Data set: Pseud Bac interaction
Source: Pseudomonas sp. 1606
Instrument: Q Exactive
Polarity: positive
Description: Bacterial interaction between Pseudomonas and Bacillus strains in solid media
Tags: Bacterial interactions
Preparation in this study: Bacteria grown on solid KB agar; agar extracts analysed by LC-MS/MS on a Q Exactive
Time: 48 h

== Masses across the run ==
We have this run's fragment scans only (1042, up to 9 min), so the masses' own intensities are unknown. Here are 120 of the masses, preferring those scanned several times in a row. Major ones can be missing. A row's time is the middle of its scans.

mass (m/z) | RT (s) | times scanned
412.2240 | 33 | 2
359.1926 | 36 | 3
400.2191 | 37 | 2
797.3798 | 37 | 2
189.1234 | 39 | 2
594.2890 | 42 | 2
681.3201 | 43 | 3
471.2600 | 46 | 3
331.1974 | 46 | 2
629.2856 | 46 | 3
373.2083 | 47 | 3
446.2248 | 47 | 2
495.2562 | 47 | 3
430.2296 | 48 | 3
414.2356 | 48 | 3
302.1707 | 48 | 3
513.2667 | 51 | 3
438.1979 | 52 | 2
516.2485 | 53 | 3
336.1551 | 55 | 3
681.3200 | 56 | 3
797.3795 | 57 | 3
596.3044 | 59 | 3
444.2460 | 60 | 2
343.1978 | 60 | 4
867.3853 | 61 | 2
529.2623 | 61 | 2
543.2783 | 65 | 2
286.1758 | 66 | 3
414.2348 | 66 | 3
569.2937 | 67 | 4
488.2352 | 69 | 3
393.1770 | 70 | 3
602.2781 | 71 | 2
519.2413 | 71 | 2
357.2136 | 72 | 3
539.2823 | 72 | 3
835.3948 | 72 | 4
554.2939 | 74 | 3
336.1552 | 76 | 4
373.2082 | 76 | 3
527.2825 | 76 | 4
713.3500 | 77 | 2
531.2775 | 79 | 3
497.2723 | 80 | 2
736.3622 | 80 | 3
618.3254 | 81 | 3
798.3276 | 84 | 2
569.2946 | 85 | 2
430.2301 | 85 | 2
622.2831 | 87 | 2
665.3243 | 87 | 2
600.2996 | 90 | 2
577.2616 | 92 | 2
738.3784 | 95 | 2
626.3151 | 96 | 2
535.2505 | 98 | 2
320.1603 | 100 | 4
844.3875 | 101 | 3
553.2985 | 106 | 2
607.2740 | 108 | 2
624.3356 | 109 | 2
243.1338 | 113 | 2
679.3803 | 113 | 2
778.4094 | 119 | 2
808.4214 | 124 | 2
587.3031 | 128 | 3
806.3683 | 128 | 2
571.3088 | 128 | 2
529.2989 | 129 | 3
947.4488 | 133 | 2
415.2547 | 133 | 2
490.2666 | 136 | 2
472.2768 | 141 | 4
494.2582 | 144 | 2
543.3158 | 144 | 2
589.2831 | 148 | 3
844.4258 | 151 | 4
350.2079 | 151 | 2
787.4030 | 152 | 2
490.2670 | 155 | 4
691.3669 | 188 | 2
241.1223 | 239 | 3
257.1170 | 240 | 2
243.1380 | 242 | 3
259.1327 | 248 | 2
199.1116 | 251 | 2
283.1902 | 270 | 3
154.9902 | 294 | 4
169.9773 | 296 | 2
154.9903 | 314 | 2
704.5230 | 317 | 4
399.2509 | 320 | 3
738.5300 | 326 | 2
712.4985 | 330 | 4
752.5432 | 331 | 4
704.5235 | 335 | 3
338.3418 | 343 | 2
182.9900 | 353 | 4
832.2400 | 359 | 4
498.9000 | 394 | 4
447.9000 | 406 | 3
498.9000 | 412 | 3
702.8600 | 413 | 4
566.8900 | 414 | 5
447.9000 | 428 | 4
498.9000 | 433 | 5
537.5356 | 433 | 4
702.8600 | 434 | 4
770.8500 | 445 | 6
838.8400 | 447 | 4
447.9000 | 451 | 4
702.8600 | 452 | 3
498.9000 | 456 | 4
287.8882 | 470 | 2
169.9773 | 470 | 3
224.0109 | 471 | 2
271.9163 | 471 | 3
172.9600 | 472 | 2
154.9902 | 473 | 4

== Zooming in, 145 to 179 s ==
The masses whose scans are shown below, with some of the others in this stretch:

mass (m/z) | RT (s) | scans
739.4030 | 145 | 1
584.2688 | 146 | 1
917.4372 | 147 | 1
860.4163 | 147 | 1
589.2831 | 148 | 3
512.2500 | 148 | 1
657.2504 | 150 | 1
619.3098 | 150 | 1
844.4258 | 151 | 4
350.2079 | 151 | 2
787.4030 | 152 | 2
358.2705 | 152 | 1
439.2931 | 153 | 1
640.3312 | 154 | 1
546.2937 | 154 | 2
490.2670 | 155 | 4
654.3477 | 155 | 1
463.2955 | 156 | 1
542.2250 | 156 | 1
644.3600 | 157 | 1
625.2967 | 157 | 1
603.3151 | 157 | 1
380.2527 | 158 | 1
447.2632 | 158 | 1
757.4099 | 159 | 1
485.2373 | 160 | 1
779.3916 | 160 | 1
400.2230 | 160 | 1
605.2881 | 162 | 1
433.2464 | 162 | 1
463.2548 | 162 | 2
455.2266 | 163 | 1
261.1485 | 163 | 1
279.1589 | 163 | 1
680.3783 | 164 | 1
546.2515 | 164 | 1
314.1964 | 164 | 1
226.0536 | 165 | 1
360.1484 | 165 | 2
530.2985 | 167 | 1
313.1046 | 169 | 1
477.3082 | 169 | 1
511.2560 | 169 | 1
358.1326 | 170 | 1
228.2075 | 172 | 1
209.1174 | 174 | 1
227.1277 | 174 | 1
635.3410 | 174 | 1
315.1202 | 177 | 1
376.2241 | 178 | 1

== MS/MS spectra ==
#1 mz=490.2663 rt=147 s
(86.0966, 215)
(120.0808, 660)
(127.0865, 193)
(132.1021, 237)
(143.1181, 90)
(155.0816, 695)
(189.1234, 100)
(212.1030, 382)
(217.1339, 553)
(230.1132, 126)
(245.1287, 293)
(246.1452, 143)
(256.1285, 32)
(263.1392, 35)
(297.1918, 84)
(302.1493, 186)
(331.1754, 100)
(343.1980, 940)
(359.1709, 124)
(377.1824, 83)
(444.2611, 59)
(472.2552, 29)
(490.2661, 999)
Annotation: Ion C24H36N5O6+, likely [M+H]+ of C24H35N5O6; structure open. Estimated probability 0.98. Likely class: Polypeptides.
Assigned peaks: 490.2661 = C24H36N5O6+ (precursor); 444.2611 = C23H34N5O4+; 377.1824 = C18H25N4O5+; 359.1709 = C18H23N4O4+; 343.1980 = C15H27N4O5+; 302.1493 = C16H20N3O3+; 297.1918 = C14H25N4O3+; 246.1452 = C10H20N3O4+; 245.1287 = C14H17N2O2+; 230.1132 = C9H16N3O4+; 217.1339 = C13H17N2O+; 212.1030 = C9H14N3O3+; 189.1234 = C8H17N2O3+; 155.0816 = C7H11N2O2+; 143.1181 = C7H15N2O+; 132.1021 = C6H14NO2+; 127.0865 = C6H11N2O+; 120.0808 = C8H10N+; 86.0966 = C5H12N+

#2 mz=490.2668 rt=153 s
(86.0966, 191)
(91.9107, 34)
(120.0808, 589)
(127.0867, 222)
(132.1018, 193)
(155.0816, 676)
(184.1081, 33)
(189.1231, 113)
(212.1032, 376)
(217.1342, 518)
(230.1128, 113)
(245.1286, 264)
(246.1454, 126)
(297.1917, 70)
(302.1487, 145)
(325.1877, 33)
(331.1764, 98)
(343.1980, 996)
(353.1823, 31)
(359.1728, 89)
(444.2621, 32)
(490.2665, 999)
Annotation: Ion C24H36N5O6+, likely [M+H]+ of C24H35N5O6; structure open. Estimated probability 0.98. Likely class: Polypeptides.
Assigned peaks: 490.2665 = C24H36N5O6+ (precursor); 343.1980 = C15H27N4O5+; 331.1764 = C17H23N4O3+; 297.1917 = C14H25N4O3+; 246.1454 = C10H20N3O4+; 245.1286 = C14H17N2O2+; 230.1128 = C9H16N3O4+; 217.1342 = C13H17N2O+; 212.1032 = C9H14N3O3+; 189.1231 = C8H17N2O3+; 155.0816 = C7H11N2O2+; 132.1018 = C6H14NO2+; 127.0867 = C6H11N2O+; 120.0808 = C8H10N+; 86.0966 = C5H12N+

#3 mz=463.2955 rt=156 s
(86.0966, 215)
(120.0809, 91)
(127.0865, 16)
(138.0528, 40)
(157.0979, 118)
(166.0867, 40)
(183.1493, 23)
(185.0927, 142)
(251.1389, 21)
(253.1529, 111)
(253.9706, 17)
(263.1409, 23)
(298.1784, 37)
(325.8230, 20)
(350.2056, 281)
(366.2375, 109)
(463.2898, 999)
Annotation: By mass alone: 166.0867 C9H12NO2+, 127.0865 C6H11N2O+, 120.0809 C8H10N+, 86.0966 C5H12N+. Commonly read as 120.0809 (phenylalanine immonium), 86.0966 (leucine or isoleucine immonium), though other structures fit. Formula: undetermined. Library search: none.

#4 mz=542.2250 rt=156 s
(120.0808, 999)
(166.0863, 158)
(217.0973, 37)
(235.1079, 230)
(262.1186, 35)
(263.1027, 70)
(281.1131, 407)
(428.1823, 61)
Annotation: Ion C26H32N5O8+, likely [M+H]+ of C26H31N5O8; structure open. Estimated probability 1.00.
Assigned peaks: 428.1823 = C22H26N3O6+; 281.1131 = C13H17N2O5+; 263.1027 = C13H15N2O4+; 235.1079 = C12H15N2O3+; 166.0863 = C9H12NO2+; 120.0808 = C8H10N+

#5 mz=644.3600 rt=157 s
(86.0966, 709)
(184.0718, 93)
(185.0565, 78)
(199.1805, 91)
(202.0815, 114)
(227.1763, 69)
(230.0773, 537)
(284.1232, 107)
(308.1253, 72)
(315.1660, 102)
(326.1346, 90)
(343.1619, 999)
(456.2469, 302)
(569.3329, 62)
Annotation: Ion C28H50N7O10+, likely [M+H]+ of C28H49N7O10; structure open. Estimated probability 0.98.
Assigned peaks: 343.1619 = C14H23N4O6+; 326.1346 = C14H20N3O6+; 284.1232 = C10H16N6O4+•; 230.0773 = C8H12N3O5+; 227.1763 = C12H23N2O2+; 202.0815 = C7H12N3O4+; 199.1805 = C11H23N2O+; 184.0718 = C7H10N3O3+; 86.0966 = C5H12N+

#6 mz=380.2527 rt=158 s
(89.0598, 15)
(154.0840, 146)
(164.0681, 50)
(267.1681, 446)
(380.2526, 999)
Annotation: Ion C18H35N3NaO4+, likely [M+Na]+ of C18H35N3O4; structure open. Estimated probability 0.99.
Ranked candidates for C18H35N3O4 [M+Na]+: Leu-Ile-Ile, CCC(C)C(NC(=O)C(NC(=O)C(N)CC(C)C)C(C)CC)C(=O)O: 4%; Leu-Leu-Ile, CCC(C)C(NC(=O)C(CC(C)C)NC(=O)C(N)CC(C)C)C(=O)O: 4%; Leu-leu-leu, CC(C)CC(N)C(=O)NC(CC(C)C)C(=O)NC(CC(C)C)C(=O)O: 4%; Ile-Leu-Ile, CCC(C)C(N)C(=O)NC(CC(C)C)C(=O)NC(C(=O)O)C(C)CC: 3%; not listed: 85%
Assigned peaks: 380.2526 = C18H35N3NaO4+ (precursor); 267.1681 = C12H24N2NaO3+; 164.0681 = C7H11NNaO2+; 154.0840 = C6H13NNaO2+

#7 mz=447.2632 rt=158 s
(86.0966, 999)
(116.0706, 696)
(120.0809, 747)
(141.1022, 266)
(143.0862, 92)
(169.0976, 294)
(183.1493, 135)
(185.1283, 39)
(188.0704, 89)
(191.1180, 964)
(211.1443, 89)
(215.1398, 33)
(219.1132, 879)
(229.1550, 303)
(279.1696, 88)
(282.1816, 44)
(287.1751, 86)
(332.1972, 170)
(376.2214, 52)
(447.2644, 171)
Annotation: By mass alone: 169.0976 C8H13N2O2+, 141.1022 C7H13N2O+, 120.0809 C8H10N+, 116.0706 C5H10NO2+, 86.0966 C5H12N+. Commonly read as 120.0809 (phenylalanine immonium), 86.0966 (leucine or isoleucine immonium), though other structures fit. Tentative formulas, best first: C20H39N4O5S+, score 0.14. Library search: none.

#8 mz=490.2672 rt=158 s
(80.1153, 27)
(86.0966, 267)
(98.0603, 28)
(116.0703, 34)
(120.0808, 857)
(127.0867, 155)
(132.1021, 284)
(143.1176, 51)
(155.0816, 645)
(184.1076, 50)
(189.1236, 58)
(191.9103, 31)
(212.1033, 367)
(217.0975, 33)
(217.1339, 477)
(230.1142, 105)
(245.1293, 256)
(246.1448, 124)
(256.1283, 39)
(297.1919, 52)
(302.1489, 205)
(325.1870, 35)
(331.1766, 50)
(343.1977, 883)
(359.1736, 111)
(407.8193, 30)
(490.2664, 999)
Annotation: Ion C24H36N5O6+, likely [M+H]+ of C24H35N5O6; structure open. Estimated probability 0.98. Likely class: Polypeptides.
Assigned peaks: 490.2664 = C24H36N5O6+ (precursor); 343.1977 = C15H27N4O5+; 331.1766 = C17H23N4O3+; 297.1919 = C14H25N4O3+; 246.1448 = C10H20N3O4+; 245.1293 = C14H17N2O2+; 230.1142 = C9H16N3O4+; 217.1339 = C13H17N2O+; 212.1033 = C9H14N3O3+; 189.1236 = C8H17N2O3+; 184.1076 = C8H14N3O2+; 155.0816 = C7H11N2O2+; 143.1176 = C7H15N2O+; 132.1021 = C6H14NO2+; 127.0867 = C6H11N2O+; 120.0808 = C8H10N+; 86.0966 = C5H12N+

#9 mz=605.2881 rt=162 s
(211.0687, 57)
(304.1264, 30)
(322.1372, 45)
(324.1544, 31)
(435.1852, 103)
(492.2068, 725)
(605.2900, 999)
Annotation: Ion C26H42N6NaO9+, likely [M+Na]+ of C26H42N6O9; structure open. Estimated probability 0.97. Likely class: Polypeptides.
Assigned peaks: 605.2900 = C26H42N6NaO9+ (precursor); 492.2068 = C20H31N5NaO8+; 322.1372 = C13H21N3NaO5+; 211.0687 = C7H12N2NaO4+

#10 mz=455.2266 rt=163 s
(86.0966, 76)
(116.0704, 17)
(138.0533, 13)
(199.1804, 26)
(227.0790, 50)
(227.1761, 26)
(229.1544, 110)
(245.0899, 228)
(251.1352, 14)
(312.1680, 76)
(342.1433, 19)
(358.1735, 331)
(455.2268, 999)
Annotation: Ion C22H32N4NaO5+, likely [M+Na]+ of C22H32N4O5; structure open. Estimated probability 0.99.
Assigned peaks: 455.2268 = C22H32N4NaO5+ (precursor); 358.1735 = C17H25N3NaO4+; 342.1433 = C16H21N3NaO4+; 312.1680 = C16H23N3NaO2+; 251.1352 = C8H19N4O5+; 245.0899 = C11H14N2NaO3+; 229.1544 = C11H21N2O3+; 227.1761 = C12H23N2O2+; 227.0790 = C11H12N2NaO2+; 199.1804 = C11H23N2O+; 116.0704 = C5H10NO2+; 86.0966 = C5H12N+

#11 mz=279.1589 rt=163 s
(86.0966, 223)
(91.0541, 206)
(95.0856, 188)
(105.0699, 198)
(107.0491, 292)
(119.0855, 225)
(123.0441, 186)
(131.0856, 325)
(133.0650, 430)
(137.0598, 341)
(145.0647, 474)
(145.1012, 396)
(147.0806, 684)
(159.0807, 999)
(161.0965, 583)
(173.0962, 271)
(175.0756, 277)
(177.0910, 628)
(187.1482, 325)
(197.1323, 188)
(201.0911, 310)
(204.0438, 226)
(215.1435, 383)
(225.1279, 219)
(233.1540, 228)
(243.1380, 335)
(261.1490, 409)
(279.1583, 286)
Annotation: Level 4: C16H23O4+.
Assigned peaks: 279.1583 = C16H23O4+ (precursor); 261.1490 = C16H21O3+; 243.1380 = C16H19O2+; 233.1540 = C15H21O2+; 225.1279 = C16H17O+; 215.1435 = C15H19O+; 201.0911 = C13H13O2+; 197.1323 = C15H17+; 187.1482 = C14H19+; 177.0910 = C11H13O2+; 175.0756 = C11H11O2+; 173.0962 = C12H13O+; 161.0965 = C11H13O+; 159.0807 = C11H11O+; 147.0806 = C10H11O+; 145.1012 = C11H13+; 145.0647 = C10H9O+; 137.0598 = C8H9O2+; 133.0650 = C9H9O+; 131.0856 = C10H11+; 123.0441 = C7H7O2+; 119.0855 = C9H11+; 107.0491 = C7H7O+; 105.0699 = C8H9+; 95.0856 = C7H11+; 91.0541 = C7H7+

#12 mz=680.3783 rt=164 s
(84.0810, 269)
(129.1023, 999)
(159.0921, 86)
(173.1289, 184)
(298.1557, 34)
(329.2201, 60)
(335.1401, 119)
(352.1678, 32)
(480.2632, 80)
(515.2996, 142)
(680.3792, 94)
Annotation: By mass alone: 173.1289 C8H17N2O2+, 159.0921 C10H11N2+, 129.1023 C6H13N2O+, 84.0810 C5H10N+. Commonly read as 84.0810 (lysine or pipecolate immonium), though other structures fit. Formula: undetermined. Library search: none.

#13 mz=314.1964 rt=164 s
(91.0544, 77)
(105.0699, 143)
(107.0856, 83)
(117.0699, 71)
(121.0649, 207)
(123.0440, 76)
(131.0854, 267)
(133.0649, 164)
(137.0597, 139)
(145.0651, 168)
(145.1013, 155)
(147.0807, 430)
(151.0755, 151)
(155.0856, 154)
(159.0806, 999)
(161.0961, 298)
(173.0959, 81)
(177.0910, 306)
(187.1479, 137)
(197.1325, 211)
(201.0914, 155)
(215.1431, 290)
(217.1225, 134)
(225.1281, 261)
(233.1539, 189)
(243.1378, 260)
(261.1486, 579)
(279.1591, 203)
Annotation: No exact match. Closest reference: Palitantin, CCCC=CC=CC1CC(O)C(O)C(=O)C1CO ([M+NH4]+ 272.1856), shifted by +42.0106 (+C2H2O). (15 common, 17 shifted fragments) That gives C16H24O5 ([M+NH4]+). The link is tentative.
Assigned peaks: 279.1591 = C16H23O4+; 261.1486 = C16H21O3+; 243.1378 = C16H19O2+; 233.1539 = C15H21O2+; 225.1281 = C16H17O+; 217.1225 = C14H17O2+; 215.1431 = C15H19O+; 201.0914 = C13H13O2+; 161.0961 = C11H13O+; 159.0806 = C11H11O+; 151.0755 = C9H11O2+; 147.0807 = C10H11O+; 145.1013 = C11H13+; 145.0651 = C10H9O+; 137.0597 = C8H9O2+; 133.0649 = C9H9O+; 131.0854 = C10H11+; 123.0440 = C7H7O2+; 121.0649 = C8H9O+; 117.0699 = C9H9+; 107.0856 = C8H11+; 105.0699 = C8H9+; 91.0544 = C7H7+

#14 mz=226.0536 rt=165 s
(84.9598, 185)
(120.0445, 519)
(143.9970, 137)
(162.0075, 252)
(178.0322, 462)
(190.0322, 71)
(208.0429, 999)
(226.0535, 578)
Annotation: Ion C10H12NO3S+, likely [M+H]+ of C10H11NO3S; structure open. Estimated probability 0.94.
Ranked candidates for C10H11NO3S [M+H]+: OCC1N=C(c2ccccc2O)SC1O (in silico): 5%; Oc1ccccc1C1=NC(C(O)O)CS1 (in silico): 4%; OCC1(O)CSC(c2ccccc2O)=N1 (in silico): 3%; not listed: 88%
Assigned peaks: 226.0535 = C10H12NO3S+ (precursor); 208.0429 = C10H10NO2S+; 190.0322 = C10H8NOS+; 178.0322 = C9H8NOS+; 120.0445 = C7H6NO+

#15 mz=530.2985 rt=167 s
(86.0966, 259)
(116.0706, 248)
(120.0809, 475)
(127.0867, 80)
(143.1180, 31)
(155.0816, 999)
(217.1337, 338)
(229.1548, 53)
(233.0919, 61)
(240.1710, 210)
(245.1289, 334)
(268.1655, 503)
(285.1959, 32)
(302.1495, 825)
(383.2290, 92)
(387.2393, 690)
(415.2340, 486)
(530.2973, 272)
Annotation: Ion C27H40N5O6+, likely [M+H]+ of C27H39N5O6; structure open. Estimated probability 1.00. Likely class: Polypeptides.
Ranked candidates for C27H39N5O6 [M+H]+: CCC(C)C(NC(=O)CNC(=O)C1CCCN1C(=O)C(N)Cc1ccccc1)C(=O)N1CCCC1C(=O)O (in silico): 13%; CC(C)CC(NC(=O)CNC(=O)C1CCCN1C(=O)C(N)Cc1ccccc1)C(=O)N1CCCC1C(=O)O (in silico): 6%; not listed: 81%
Assigned peaks: 530.2973 = C27H40N5O6+ (precursor); 415.2340 = C22H31N4O4+; 387.2393 = C21H31N4O3+; 383.2290 = C18H31N4O5+; 302.1495 = C16H20N3O3+; 268.1655 = C13H22N3O3+; 245.1289 = C14H17N2O2+; 240.1710 = C12H22N3O2+; 233.0919 = C12H13N2O3+; 229.1548 = C11H21N2O3+; 217.1337 = C13H17N2O+; 155.0816 = C7H11N2O2+; 127.0867 = C6H11N2O+; 120.0809 = C8H10N+; 116.0706 = C5H10NO2+; 86.0966 = C5H12N+

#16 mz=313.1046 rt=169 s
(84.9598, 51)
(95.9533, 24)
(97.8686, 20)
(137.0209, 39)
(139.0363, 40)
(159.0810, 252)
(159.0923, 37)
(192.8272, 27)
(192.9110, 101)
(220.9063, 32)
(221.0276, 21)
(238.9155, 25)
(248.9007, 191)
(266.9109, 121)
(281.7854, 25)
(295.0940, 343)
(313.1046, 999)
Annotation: Best ion formula, uncertain: C16H18NaO5+. Estimated probability 0.73.
Assigned peaks: 313.1046 = C16H18NaO5+ (precursor); 295.0940 = C16H16NaO4+; 159.0810 = C11H11O+; 139.0363 = C5H8NaO3+; 137.0209 = C5H6NaO3+

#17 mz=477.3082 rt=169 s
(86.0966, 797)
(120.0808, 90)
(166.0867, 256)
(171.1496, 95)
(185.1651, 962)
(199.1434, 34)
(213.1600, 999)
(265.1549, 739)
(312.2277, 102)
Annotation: Ion C25H41N4O5+, likely [M+H]+ of C25H40N4O5; structure open. Estimated probability 1.00. Likely class: Polypeptides.
Ranked candidates for C25H40N4O5 [M+H]+: CC(C)CC(N)C(=O)NC(C(=O)NC(C(=O)NC(Cc1ccccc1)C(=O)O)C(C)C)C(C)C (in silico): 11%; CCC(C)C(N)C(=O)NC(C(=O)NC(C(=O)NC(Cc1ccccc1)C(=O)O)C(C)C)C(C)C (in silico): 7%; not listed: 82%
Assigned peaks: 312.2277 = C16H30N3O3+; 265.1549 = C14H21N2O3+; 213.1600 = C11H21N2O2+; 185.1651 = C10H21N2O+; 171.1496 = C9H19N2O+; 166.0867 = C9H12NO2+; 120.0808 = C8H10N+; 86.0966 = C5H12N+

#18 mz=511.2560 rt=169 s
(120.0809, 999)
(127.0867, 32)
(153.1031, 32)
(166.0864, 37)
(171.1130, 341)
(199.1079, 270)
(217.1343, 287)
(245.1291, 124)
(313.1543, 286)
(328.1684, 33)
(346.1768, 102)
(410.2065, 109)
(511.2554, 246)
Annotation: Ion C27H35N4O6+, likely [M+H]+ of C27H34N4O6; structure open. Estimated probability 1.00.
Ranked candidates for C27H34N4O6 [M+H]+: CC(O)C(N)C(=O)N1CCCC1C(=O)NC(Cc1ccccc1)C(=O)NC(Cc1ccccc1)C(=O)O (in silico): 19%; not listed: 81%
Assigned peaks: 511.2554 = C27H35N4O6+ (precursor); 410.2065 = C23H28N3O4+; 346.1768 = C18H24N3O4+; 313.1543 = C18H21N2O3+; 245.1291 = C14H17N2O2+; 217.1343 = C13H17N2O+; 199.1079 = C9H15N2O3+; 171.1130 = C8H15N2O2+; 120.0809 = C8H10N+

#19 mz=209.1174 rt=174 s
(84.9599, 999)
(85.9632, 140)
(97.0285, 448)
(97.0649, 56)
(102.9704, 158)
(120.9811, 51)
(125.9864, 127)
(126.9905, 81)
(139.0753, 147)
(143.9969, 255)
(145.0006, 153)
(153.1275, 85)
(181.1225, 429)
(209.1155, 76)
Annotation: Composition C12H17O3+; not identified further. This ion alone may not settle the call. Some main peaks are unassigned, so the spectrum may be mixed.

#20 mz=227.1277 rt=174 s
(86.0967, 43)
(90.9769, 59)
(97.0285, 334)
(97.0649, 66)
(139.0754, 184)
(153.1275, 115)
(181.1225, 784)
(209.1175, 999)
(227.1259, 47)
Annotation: Ion C12H19O4+, likely [M+H]+ of C12H18O4; structure open. Estimated probability 0.98.
Assigned peaks: 227.1259 = C12H19O4+ (precursor); 209.1175 = C12H17O3+; 181.1225 = C11H17O2+; 153.1275 = C10H17O+; 139.0754 = C8H11O2+; 97.0649 = C6H9O+; 97.0285 = C5H5O2+

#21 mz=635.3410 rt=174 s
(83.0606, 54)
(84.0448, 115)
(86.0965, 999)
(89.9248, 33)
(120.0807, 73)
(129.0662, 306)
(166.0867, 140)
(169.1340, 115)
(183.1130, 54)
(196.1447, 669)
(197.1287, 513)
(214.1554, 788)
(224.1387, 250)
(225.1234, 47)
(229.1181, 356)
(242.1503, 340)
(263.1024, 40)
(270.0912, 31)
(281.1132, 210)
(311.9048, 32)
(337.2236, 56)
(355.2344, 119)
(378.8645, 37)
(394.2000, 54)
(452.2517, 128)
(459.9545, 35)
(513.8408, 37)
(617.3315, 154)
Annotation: Ion C30H47N6O9+, likely [M+H]+ of C30H46N6O9; structure open. Estimated probability 0.99. Likely class: Carboxylic acids and derivatives.
Assigned peaks: 617.3315 = C30H45N6O8+; 355.2344 = C17H31N4O4+; 337.2236 = C17H29N4O3+; 281.1132 = C13H17N2O5+; 242.1503 = C11H20N3O3+; 229.1181 = C10H17N2O4+; 225.1234 = C11H17N2O3+; 224.1387 = C11H18N3O2+; 214.1554 = C10H20N3O2+; 197.1287 = C10H17N2O2+; 196.1447 = C10H18N3O+; 183.1130 = C9H15N2O2+; 169.1340 = C9H17N2O+; 166.0867 = C9H12NO2+; 129.0662 = C5H9N2O2+; 120.0807 = C8H10N+; 86.0965 = C5H12N+; 84.0448 = C4H6NO+; 83.0606 = C4H7N2+

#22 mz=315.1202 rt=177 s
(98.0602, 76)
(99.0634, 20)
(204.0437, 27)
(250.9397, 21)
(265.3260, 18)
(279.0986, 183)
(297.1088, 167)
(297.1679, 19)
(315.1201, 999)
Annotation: C14H15N6O3+ fits the precursor's mass; [M+H]+ of C14H14N6O3. Structure not assigned.
Assigned peaks: 315.1201 = C14H15N6O3+ (precursor); 297.1088 = C14H13N6O2+; 279.0986 = C14H11N6O+; 98.0602 = C5H8NO+

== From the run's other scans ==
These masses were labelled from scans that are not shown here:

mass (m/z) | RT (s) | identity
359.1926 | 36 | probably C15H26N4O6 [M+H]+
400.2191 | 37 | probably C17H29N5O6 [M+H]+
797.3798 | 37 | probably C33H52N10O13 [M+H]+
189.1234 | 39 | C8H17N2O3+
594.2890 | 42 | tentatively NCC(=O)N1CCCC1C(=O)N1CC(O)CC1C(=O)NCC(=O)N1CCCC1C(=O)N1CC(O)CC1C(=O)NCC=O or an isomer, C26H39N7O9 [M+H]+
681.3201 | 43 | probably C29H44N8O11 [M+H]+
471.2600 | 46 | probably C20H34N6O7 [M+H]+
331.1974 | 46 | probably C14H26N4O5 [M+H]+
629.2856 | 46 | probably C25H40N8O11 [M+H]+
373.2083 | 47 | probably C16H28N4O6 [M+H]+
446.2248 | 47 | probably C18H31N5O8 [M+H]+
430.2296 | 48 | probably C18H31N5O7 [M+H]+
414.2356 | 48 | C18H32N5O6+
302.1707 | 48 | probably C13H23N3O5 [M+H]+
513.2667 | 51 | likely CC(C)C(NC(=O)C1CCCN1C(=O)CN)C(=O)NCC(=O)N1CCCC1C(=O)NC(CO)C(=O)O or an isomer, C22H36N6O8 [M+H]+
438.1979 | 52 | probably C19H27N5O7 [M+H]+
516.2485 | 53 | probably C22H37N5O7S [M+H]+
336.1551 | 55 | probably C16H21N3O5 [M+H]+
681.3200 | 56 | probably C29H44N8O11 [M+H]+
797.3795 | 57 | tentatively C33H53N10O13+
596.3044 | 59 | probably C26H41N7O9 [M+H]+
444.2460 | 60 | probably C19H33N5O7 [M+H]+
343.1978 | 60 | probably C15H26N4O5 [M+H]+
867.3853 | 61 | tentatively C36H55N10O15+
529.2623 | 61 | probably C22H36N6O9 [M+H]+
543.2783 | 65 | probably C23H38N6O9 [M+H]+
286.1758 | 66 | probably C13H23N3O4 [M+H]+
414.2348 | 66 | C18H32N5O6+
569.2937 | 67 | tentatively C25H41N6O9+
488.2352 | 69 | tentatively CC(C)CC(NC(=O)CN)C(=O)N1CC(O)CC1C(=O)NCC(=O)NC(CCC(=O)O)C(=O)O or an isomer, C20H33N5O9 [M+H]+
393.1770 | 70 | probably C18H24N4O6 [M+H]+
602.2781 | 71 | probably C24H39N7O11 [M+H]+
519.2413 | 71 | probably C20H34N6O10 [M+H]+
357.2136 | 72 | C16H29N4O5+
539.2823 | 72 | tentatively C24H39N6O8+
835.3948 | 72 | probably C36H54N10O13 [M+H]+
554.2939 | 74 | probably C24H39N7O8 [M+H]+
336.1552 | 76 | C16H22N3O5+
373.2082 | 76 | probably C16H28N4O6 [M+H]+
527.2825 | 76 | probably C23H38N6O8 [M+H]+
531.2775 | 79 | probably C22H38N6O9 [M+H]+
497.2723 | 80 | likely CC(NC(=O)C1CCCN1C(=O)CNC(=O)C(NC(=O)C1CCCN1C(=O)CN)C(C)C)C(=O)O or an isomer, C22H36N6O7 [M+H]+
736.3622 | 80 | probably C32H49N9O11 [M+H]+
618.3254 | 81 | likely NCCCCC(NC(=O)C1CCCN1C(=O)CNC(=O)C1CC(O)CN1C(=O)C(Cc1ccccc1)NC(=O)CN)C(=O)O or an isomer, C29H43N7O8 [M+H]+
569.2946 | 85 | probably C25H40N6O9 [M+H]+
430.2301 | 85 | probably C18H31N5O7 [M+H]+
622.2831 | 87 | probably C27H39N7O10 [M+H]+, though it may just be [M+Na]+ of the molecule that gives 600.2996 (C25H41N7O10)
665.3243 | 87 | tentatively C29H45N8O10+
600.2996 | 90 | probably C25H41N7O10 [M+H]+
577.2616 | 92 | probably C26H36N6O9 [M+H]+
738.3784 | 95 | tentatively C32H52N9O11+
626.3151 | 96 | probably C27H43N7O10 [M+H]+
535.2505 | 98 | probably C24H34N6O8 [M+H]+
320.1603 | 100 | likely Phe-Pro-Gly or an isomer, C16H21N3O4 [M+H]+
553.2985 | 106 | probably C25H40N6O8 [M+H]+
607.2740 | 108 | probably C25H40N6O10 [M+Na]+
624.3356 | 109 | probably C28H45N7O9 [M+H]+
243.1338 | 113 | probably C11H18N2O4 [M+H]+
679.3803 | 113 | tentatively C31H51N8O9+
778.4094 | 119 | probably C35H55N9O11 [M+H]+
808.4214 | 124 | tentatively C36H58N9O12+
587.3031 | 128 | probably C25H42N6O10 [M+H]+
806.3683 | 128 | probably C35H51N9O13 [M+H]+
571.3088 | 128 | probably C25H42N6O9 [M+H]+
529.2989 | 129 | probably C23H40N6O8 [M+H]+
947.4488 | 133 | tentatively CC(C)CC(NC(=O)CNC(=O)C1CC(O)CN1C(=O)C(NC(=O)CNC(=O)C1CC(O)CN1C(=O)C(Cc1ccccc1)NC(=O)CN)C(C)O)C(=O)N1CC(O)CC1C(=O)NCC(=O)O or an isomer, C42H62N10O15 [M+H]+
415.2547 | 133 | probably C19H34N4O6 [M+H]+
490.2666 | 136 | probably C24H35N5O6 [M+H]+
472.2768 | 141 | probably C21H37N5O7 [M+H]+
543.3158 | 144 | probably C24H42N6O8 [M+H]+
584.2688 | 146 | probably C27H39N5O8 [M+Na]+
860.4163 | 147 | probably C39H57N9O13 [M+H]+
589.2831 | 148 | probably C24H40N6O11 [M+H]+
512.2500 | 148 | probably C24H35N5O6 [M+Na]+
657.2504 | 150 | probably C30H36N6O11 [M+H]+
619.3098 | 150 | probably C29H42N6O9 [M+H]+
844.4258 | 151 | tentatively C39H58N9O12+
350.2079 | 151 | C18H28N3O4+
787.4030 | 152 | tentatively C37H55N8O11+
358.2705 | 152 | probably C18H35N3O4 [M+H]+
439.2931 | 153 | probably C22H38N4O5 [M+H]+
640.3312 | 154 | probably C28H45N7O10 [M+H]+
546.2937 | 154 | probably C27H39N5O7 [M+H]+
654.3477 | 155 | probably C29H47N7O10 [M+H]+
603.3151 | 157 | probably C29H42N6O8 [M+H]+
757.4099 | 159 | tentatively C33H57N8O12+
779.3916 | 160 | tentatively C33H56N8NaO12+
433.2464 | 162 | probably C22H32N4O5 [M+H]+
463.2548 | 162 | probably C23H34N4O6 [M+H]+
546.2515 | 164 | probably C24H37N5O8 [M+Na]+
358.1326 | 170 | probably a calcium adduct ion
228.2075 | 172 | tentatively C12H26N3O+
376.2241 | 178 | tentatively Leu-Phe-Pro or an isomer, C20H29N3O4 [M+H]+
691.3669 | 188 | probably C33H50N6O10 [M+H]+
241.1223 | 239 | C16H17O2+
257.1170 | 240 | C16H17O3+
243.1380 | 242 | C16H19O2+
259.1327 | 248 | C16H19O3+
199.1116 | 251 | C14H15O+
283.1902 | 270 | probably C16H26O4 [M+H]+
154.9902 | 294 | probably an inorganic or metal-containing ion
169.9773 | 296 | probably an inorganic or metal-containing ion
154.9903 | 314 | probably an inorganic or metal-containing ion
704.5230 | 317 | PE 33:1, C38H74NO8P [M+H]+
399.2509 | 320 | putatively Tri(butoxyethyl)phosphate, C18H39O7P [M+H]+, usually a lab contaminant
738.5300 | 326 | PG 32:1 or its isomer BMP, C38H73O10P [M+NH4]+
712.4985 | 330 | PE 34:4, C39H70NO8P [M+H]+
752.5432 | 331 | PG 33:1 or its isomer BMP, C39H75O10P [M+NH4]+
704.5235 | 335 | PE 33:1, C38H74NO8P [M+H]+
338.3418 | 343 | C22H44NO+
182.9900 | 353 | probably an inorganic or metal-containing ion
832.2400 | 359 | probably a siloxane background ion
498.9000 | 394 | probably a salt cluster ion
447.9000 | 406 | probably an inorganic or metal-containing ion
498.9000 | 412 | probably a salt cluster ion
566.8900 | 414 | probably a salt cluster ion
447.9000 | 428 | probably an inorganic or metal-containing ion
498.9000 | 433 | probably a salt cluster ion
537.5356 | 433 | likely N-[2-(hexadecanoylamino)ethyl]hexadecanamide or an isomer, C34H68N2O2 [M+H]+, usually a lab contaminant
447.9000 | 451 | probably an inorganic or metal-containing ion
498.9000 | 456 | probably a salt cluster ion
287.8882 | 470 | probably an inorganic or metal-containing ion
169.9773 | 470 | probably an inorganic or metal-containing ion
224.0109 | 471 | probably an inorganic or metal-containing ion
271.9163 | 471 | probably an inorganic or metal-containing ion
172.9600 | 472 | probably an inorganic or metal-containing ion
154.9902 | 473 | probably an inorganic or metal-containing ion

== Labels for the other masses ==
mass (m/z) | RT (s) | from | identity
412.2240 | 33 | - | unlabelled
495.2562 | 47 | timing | probably [M+H-H2O]+ of the molecule that gives 513.2667 (C22H36N6O8)
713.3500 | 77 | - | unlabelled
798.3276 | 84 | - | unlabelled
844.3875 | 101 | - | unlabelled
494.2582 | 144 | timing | probably [M+Na]+ of the molecule that gives 472.2768 (C21H37N5O7)
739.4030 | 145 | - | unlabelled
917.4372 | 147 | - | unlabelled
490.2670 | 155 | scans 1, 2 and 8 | probably C24H35N5O6 [M+H]+
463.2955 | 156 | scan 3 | unlabelled
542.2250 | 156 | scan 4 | probably C26H31N5O8 [M+H]+
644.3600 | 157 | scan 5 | probably C28H49N7O10 [M+H]+
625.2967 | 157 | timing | probably [M+Na]+ of the molecule that gives 603.3151 (C29H42N6O8)
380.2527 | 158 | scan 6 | probably C18H35N3O4 [M+Na]+
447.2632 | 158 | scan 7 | unlabelled
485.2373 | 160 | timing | probably [M+Na]+ of the molecule that gives 463.2548 (C23H34N4O6)
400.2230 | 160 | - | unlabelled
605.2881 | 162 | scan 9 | probably C26H42N6O9 [M+Na]+
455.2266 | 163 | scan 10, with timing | probably [M+Na]+ of the molecule that gives 433.2464 (C22H32N4O5)
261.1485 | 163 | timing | probably [M+H-2H2O]+ of the molecule that gives 314.1964 (C16H24O5)
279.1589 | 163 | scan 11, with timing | probably [M+H-H2O]+ of the molecule that gives 314.1964 (C16H24O5)
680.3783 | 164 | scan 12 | unlabelled
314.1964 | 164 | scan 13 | probably C16H24O5 [M+NH4]+
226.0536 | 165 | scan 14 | probably C10H11NO3S [M+H]+
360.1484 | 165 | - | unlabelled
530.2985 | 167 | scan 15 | probably C27H39N5O6 [M+H]+
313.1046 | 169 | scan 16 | tentatively C16H18NaO5+
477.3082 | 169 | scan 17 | probably C25H40N4O5 [M+H]+
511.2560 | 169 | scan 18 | probably C27H34N4O6 [M+H]+
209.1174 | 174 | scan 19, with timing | probably [M+H-H2O]+ of the molecule that gives 227.1277 (C12H18O4)
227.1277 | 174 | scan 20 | probably C12H18O4 [M+H]+
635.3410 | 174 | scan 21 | probably C30H46N6O9 [M+H]+
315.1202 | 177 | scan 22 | probably C14H14N6O3 [M+H]+
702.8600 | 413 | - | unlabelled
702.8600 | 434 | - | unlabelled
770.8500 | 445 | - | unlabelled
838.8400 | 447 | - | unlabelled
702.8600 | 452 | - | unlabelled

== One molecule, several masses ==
- At 51 s, 2 masses probably come from one molecule, likely CC(C)C(NC(=O)C1CCCN1C(=O)CN)C(=O)NCC(=O)N1CCCC1C(=O)NC(CO)C(=O)O or an isomer (C22H36N6O8): 513.2667 [M+H]+ and 495.2562 [M+H-H2O]+.
- At 141 s, 2 masses probably come from one molecule, C21H37N5O7: 472.2768 [M+H]+ and 494.2582 [M+Na]+.
- At 157 s, 2 masses probably come from one molecule, C29H42N6O8: 603.3151 [M+H]+ and 625.2967 [M+Na]+.
- At 162 s, 2 masses probably come from one molecule, C22H32N4O5: 433.2464 [M+H]+ and 455.2266 [M+Na]+.
- At 162 s, 2 masses probably come from one molecule, C23H34N4O6: 463.2548 [M+H]+ and 485.2373 [M+Na]+.
- At 164 s, 3 masses probably come from one molecule, C16H24O5: 314.1964 [M+NH4]+, 279.1589 [M+H-H2O]+ and 261.1485 [M+H-2H2O]+.
- At 174 s, 2 masses probably come from one molecule, C12H18O4: 227.1277 [M+H]+ and 209.1174 [M+H-H2O]+.